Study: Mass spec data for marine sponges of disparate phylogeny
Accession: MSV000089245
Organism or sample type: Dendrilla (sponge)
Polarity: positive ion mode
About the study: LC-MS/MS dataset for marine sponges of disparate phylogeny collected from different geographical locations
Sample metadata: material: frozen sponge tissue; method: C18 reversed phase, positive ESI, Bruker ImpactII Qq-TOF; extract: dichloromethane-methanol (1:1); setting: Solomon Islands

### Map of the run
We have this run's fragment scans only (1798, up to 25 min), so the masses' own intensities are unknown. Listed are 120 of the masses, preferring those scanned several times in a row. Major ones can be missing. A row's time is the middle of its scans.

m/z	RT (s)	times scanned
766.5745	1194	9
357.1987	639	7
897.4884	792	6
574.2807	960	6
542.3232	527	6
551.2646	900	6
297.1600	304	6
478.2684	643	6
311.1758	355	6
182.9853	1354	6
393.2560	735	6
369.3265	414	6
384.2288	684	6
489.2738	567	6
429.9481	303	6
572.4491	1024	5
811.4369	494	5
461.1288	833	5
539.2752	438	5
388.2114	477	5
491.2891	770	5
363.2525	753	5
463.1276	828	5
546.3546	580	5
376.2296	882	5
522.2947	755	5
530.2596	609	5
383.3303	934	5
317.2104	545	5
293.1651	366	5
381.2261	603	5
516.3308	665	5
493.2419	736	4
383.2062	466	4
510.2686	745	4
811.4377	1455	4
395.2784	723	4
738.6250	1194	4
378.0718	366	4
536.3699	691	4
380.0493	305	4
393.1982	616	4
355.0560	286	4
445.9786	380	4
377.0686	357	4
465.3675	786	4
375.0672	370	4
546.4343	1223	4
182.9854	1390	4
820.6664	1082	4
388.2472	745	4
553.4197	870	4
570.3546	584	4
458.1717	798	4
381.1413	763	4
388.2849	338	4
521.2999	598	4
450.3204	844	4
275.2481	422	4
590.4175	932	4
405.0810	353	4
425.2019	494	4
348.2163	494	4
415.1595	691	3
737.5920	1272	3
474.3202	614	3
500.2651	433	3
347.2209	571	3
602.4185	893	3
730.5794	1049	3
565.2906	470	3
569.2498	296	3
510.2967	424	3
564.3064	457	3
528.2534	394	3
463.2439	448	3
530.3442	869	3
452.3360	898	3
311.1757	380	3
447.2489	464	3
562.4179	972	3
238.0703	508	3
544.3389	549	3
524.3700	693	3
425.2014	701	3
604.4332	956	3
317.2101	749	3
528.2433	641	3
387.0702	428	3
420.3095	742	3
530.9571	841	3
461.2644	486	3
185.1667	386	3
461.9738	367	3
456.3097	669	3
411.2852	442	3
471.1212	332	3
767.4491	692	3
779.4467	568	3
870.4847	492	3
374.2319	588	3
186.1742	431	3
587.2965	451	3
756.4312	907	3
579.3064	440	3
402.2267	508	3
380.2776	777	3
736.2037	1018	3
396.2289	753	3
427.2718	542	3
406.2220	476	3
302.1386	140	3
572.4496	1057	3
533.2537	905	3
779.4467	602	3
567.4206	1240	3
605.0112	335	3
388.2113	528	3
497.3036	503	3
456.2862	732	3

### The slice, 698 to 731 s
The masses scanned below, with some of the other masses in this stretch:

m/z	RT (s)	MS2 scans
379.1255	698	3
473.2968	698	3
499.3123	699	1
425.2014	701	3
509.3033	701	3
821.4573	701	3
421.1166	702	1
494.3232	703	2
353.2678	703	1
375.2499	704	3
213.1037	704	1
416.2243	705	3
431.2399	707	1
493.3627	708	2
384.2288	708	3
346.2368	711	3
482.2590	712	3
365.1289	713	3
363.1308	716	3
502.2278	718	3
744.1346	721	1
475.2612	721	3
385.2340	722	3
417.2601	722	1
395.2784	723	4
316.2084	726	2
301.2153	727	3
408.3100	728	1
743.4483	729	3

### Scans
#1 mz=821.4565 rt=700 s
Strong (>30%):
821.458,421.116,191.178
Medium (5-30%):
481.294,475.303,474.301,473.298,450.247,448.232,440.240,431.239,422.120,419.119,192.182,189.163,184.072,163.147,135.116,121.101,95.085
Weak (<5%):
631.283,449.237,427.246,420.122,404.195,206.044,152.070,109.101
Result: Fragments with one fitting formula: 163.147 C12H19+, 135.116 C10H15+, 121.101 C9H13+, 109.101 C8H13+, 95.085 C7H11+. Formula: undetermined. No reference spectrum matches.

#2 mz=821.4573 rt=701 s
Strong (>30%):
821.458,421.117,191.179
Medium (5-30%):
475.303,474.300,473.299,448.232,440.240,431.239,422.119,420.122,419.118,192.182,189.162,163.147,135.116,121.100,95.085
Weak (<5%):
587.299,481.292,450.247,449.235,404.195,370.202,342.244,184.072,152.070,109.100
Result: Fragments with one fitting formula: 163.147 C12H19+, 152.070 C8H10NO2+, 135.116 C10H15+, 121.100 C9H13+, 109.100 C8H13+, 95.085 C7H11+. Formula: undetermined. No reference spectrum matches.

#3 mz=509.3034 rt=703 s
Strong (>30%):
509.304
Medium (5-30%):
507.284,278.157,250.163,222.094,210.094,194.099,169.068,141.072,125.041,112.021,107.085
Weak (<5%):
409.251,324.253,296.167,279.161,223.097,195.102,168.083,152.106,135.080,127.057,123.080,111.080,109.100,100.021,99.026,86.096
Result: Ranked ion formulas (unconfirmed): C27H45N2O5S+ 0.51. Under C27H45N2O5S+: assigned ions: 409.251 C22H37N2O3S+, 324.253 C19H34NO3+, 296.167 C16H26NO2S+, 278.157 C16H24NOS+, 250.163 C15H24NS+, 222.094 C12H16NOS+, 210.094 C11H16NOS+, 194.099 C11H16NS+, 169.068 C9H13OS+, 168.083 C9H14NS+, 152.106 C9H14NO+, 141.072 C8H13S+, 135.080 C9H11O+, 127.057 C7H11S+, 125.041 C7H9S+, 123.080 C8H11O+, 112.021 C5H6NS+, 111.080 C7H11O+, 109.100 C8H13+, 107.085 C8H11+, 100.021 C4H6NS+, 99.026 C5H7S+, 86.096 C5H12N+. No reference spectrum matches.

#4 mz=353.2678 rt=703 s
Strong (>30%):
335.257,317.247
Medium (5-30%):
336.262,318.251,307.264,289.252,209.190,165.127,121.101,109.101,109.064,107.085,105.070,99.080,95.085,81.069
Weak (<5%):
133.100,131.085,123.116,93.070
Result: Likely formula C21H36O4 ([M+H]+, ion C21H37O4+).
Assigned peaks:
- 335.257 = C21H35O3+ loss of H2O
- 317.247 = C21H33O2+ loss of 2 H2O
- 289.252 = C20H33O+ loss of CH2O2 + H2O
- 209.190 = C14H25O+
- 165.127 = C11H17O+
- 133.100 = C10H13+
- 131.085 = C10H11+
- 123.116 = C9H15+
- 121.101 = C9H13+
- 109.101 = C8H13+
- 109.064 = C7H9O+
- 107.085 = C8H11+
- 105.070 = C8H9+
- 99.080 = C6H11O+
- 95.085 = C7H11+
- 93.070 = C7H9+
- 81.069 = C6H9+

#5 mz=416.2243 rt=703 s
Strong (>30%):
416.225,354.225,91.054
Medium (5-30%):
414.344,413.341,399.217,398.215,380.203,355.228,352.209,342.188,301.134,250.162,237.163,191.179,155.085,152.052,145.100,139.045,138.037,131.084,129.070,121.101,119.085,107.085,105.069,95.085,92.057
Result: Likely formula C24H33NO3S ([M+H]+, ion C24H34NO3S+).
Assigned peaks:
- 416.225 = precursor
- 398.215 = C24H32NO2S+ loss of H2O
- 380.203 = C24H30NOS+ loss of 2 H2O
- 354.225 = C23H32NS+ loss of CH2O3
- 352.209 = C23H30NS+ loss of CH2O2 + H2O
- 342.188 = C21H28NOS+ loss of C3H6O2
- 250.162 = C15H24NS+
- 237.163 = C18H21+
- 191.179 = C14H23+
- 155.085 = C12H11+
- 152.052 = C8H10NS+
- 145.100 = C11H13+
- 138.037 = C7H8NS+
- 131.084 = C10H11+
- 129.070 = C10H9+
- 121.101 = C9H13+
- 119.085 = C9H11+
- 107.085 = C8H11+
- 105.069 = C8H9+
- 95.085 = C7H11+
- 91.054 = C7H7+

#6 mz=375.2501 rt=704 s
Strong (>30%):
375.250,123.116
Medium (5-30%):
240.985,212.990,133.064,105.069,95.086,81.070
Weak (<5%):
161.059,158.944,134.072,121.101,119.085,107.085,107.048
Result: Appears at about the same time as scan 4, and together they fit one molecule, C21H36O4, as [M+H]+ there and [M+Na]+ here. That would make the ion C21H36NaO4+.
Assigned peaks:
- 375.250 = precursor
- 133.064 = C9H9O+
- 123.116 = C9H15+
- 107.048 = C7H7O+
- 105.069 = C8H9+
- 95.086 = C7H11+
- 81.070 = C6H9+

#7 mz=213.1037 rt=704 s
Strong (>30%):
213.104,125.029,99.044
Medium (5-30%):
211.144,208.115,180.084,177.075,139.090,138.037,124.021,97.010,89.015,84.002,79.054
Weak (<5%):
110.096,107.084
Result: Fragments with one fitting formula: 79.054 C6H7+. Formula: undetermined. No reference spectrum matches.

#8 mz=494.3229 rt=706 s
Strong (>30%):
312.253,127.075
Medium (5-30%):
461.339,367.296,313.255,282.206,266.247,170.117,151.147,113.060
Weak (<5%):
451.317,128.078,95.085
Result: Fragments with one fitting formula: 151.147 C11H19+, 113.060 C6H9O2+. Formula: undetermined. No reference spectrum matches.

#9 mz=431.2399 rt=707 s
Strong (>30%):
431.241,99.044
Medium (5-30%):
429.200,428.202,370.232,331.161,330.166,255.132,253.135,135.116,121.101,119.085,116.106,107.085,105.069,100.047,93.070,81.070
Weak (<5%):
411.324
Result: Fragments with one fitting formula: 135.116 C10H15+, 121.101 C9H13+, 119.085 C9H11+, 107.085 C8H11+, 105.069 C8H9+, 99.044 C5H7O2+, 93.070 C7H9+, 81.070 C6H9+. Formula: undetermined. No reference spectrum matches.

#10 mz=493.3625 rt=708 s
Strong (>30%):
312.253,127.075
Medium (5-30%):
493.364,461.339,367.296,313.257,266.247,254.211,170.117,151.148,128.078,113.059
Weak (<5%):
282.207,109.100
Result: Tentative composition C28H49N2O5+.
Assigned peaks:
- 493.364 = precursor
- 367.296 = C21H39N2O3+
- 312.253 = C18H34NO3+
- 282.207 = C16H28NO3+
- 266.247 = C17H32NO+
- 254.211 = C15H28NO2+
- 170.117 = C9H16NO2+
- 151.148 = C11H19+
- 127.075 = C7H11O2+
- 113.059 = C6H9O2+
- 109.100 = C8H13+

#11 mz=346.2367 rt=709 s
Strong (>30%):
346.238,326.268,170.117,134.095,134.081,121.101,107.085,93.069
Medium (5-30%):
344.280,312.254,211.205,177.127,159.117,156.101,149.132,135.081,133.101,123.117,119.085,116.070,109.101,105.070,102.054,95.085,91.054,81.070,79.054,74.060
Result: Ion formula C21H32NO3+; adduct and structure open.
Assigned peaks:
- 346.238 = precursor
- 211.205 = C14H27O+
- 177.127 = C12H17O+
- 170.117 = C9H16NO2+
- 159.117 = C12H15+
- 156.101 = C8H14NO2+
- 149.132 = C11H17+
- 134.095 = C9H12N+
- 134.081 = C5H12NO3+
- 133.101 = C10H13+
- 123.117 = C9H15+
- 121.101 = C9H13+
- 119.085 = C9H11+
- 116.070 = C5H10NO2+
- 109.101 = C8H13+
- 107.085 = C8H11+
- 105.070 = C8H9+
- 102.054 = C4H8NO2+
- 95.085 = C7H11+
- 93.069 = C7H9+
- 91.054 = C7H7+
- 81.070 = C6H9+
- 79.054 = C6H7+
- 74.060 = C3H8NO+

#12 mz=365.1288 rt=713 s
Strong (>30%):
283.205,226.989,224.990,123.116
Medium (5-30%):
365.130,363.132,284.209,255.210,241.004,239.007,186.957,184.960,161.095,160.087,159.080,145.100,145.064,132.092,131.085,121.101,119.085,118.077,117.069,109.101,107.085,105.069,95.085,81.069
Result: Fragments with one fitting formula: 145.100 C11H13+, 131.085 C10H11+, 123.116 C9H15+, 121.101 C9H13+, 119.085 C9H11+, 117.069 C9H9+, 109.101 C8H13+, 107.085 C8H11+, 105.069 C8H9+, 95.085 C7H11+, 81.069 C6H9+. Formula: undetermined. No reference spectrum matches.

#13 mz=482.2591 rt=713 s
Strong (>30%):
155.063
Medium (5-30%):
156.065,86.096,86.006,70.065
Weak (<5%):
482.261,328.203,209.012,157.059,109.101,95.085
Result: Fragments with one fitting formula: 86.096 C5H12N+, 70.065 C4H8N+. Formula: undetermined. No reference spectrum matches.

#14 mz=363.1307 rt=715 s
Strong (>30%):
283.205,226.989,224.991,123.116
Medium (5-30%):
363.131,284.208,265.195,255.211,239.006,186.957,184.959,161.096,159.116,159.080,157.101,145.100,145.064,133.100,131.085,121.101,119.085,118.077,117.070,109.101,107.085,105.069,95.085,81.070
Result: Fragments with one fitting formula: 159.116 C12H15+, 157.101 C12H13+, 145.100 C11H13+, 133.100 C10H13+, 131.085 C10H11+, 123.116 C9H15+, 121.101 C9H13+, 119.085 C9H11+, 117.070 C9H9+, 109.101 C8H13+, 107.085 C8H11+, 105.069 C8H9+, 95.085 C7H11+, 81.070 C6H9+. Ranked ion formulas (unconfirmed): C20H28BrO+ 0.12. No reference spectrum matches.

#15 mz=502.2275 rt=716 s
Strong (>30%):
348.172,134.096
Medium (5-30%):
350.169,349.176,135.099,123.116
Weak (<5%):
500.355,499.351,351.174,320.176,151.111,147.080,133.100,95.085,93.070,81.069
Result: Fragments with one fitting formula: 134.096 C9H12N+, 123.116 C9H15+. Formula: undetermined. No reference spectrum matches.

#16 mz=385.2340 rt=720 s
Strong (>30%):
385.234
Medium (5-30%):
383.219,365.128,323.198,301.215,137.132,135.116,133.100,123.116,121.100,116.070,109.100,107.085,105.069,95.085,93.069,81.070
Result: Tentative composition C22H34NaO4+.
Assigned peaks:
- 385.234 = precursor
- 301.215 = C20H29O2+ loss of C2H5NaO2
- 137.132 = C10H17+
- 135.116 = C10H15+
- 123.116 = C9H15+
- 121.100 = C9H13+
- 109.100 = C8H13+
- 107.085 = C8H11+
- 105.069 = C8H9+
- 95.085 = C7H11+
- 93.069 = C7H9+
- 81.070 = C6H9+

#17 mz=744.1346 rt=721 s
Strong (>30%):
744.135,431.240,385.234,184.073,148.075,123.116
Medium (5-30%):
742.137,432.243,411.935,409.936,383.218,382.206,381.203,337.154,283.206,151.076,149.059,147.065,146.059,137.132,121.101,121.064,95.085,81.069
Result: Fragments with one fitting formula: 151.076 C9H11O2+, 137.132 C10H17+, 123.116 C9H15+, 121.101 C9H13+, 95.085 C7H11+, 81.069 C6H9+. Formula: undetermined. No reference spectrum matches.

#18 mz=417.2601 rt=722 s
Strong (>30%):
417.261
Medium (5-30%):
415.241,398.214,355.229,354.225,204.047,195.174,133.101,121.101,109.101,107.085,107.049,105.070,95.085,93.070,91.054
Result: Likely formula C23H38O5 ([M+Na]+, ion C23H38NaO5+). Class: Prenol lipids. This ion alone may not settle the call.
Assigned peaks:
- 417.261 = precursor
- 195.174 = C13H23O+
- 133.101 = C10H13+
- 121.101 = C9H13+
- 109.101 = C8H13+
- 107.085 = C8H11+
- 107.049 = C7H7O+
- 105.070 = C8H9+
- 95.085 = C7H11+
- 93.070 = C7H9+
- 91.054 = C7H7+

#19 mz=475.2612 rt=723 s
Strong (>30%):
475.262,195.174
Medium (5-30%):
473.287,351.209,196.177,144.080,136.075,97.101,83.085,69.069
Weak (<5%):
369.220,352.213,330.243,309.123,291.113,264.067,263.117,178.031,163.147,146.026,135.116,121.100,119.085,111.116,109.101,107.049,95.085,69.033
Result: Fragments with one fitting formula: 144.080 C10H10N+, 111.116 C8H15+, 107.049 C7H7O+, 97.101 C7H13+, 95.085 C7H11+, 83.085 C6H11+, 69.069 C5H9+. Ranked ion formulas (unconfirmed): C26H39N2O4S+ 0.21. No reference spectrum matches.

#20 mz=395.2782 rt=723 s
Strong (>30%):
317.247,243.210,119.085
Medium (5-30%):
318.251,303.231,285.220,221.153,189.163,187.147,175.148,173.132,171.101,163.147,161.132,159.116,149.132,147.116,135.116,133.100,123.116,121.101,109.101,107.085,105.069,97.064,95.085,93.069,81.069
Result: Elutes with scan 18, and the two masses fit one molecule, C23H38O5, as [M+Na]+ there and [M+H]+ here. That would make the ion C23H39O5+.
Assigned peaks:
- 317.247 = C21H33O2+ loss of C2H6O3
- 303.231 = C20H31O2+ loss of C3H8O3
- 285.220 = C20H29O+
- 243.210 = C18H27+
- 221.153 = C14H21O2+
- 187.147 = C14H19+
- 175.148 = C13H19+
- 173.132 = C13H17+
- 171.101 = C9H15O3+
- 163.147 = C12H19+
- 161.132 = C12H17+
- 159.116 = C12H15+
- 149.132 = C11H17+
- 147.116 = C11H15+
- 135.116 = C10H15+
- 133.100 = C10H13+
- 123.116 = C9H15+
- 121.101 = C9H13+
- 119.085 = C9H11+
- 109.101 = C8H13+
- 107.085 = C8H11+
- 105.069 = C8H9+
- 95.085 = C7H11+
- 93.069 = C7H9+
- 81.069 = C6H9+

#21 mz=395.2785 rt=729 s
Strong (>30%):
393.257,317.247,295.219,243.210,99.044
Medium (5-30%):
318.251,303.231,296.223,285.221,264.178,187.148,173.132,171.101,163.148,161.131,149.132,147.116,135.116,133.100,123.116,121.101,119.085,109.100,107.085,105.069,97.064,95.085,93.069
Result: Comes out with scan 18, and together they fit one molecule, C23H38O5, as [M+Na]+ there and [M+H]+ here. So this ion is probably C23H39O5+.
Candidates for C23H38O5 [M+H]+, with the chance of each:
- COC1CC(CCC2(C)C(C)C(O)CC3(C)C(COC(C)=O)=CCCC32)CO1 0.14
- COC1CC(CCC2(C)C(C)CCC3(CO)C(COC(C)=O)=CCCC32)CO1 (in silico) 0.03
- not listed 0.83
Assigned peaks:
- 317.247 = C21H33O2+ loss of C2H6O3
- 303.231 = C20H31O2+ loss of C3H8O3
- 285.221 = C20H29O+
- 243.210 = C18H27+
- 187.148 = C14H19+
- 173.132 = C13H17+
- 171.101 = C9H15O3+
- 163.148 = C12H19+
- 161.131 = C12H17+
- 149.132 = C11H17+
- 147.116 = C11H15+
- 135.116 = C10H15+
- 133.100 = C10H13+
- 123.116 = C9H15+
- 121.101 = C9H13+
- 119.085 = C9H11+
- 109.100 = C8H13+
- 107.085 = C8H11+
- 105.069 = C8H9+
- 99.044 = C5H7O2+
- 97.064 = C6H9O+
- 95.085 = C7H11+
- 93.069 = C7H9+

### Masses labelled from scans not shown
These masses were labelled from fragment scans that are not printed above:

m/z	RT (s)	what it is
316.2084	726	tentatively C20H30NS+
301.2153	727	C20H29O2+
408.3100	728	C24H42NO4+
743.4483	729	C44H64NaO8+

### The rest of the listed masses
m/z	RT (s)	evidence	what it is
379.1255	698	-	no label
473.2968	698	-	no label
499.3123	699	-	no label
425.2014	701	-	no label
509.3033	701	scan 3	no label
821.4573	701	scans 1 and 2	no label
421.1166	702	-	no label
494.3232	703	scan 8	no label
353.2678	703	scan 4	probably C21H36O4 [M+H]+
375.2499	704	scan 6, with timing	probably [M+Na]+ of the molecule that gives 353.2678 (C21H36O4)
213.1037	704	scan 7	no label
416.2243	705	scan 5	probably C24H33NO3S [M+H]+
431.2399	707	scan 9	no label
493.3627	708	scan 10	tentatively C28H49N2O5+
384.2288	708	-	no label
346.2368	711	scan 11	C21H32NO3+
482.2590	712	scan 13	no label
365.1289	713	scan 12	no label
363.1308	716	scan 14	no label
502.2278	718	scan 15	no label
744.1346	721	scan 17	no label
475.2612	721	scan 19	no label
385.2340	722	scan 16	tentatively C22H34NaO4+
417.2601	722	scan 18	probably C23H38O5 [M+Na]+
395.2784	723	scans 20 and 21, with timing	probably [M+H]+ of the molecule that gives 417.2601 (C23H38O5)

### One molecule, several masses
- At 703 s, 2 masses probably come from one molecule, C21H36O4: 353.2678 [M+H]+ and 375.2499 [M+Na]+.
- At 722 s, 2 masses probably come from one molecule, C23H38O5: 417.2601 [M+Na]+ and 395.2784 [M+H]+.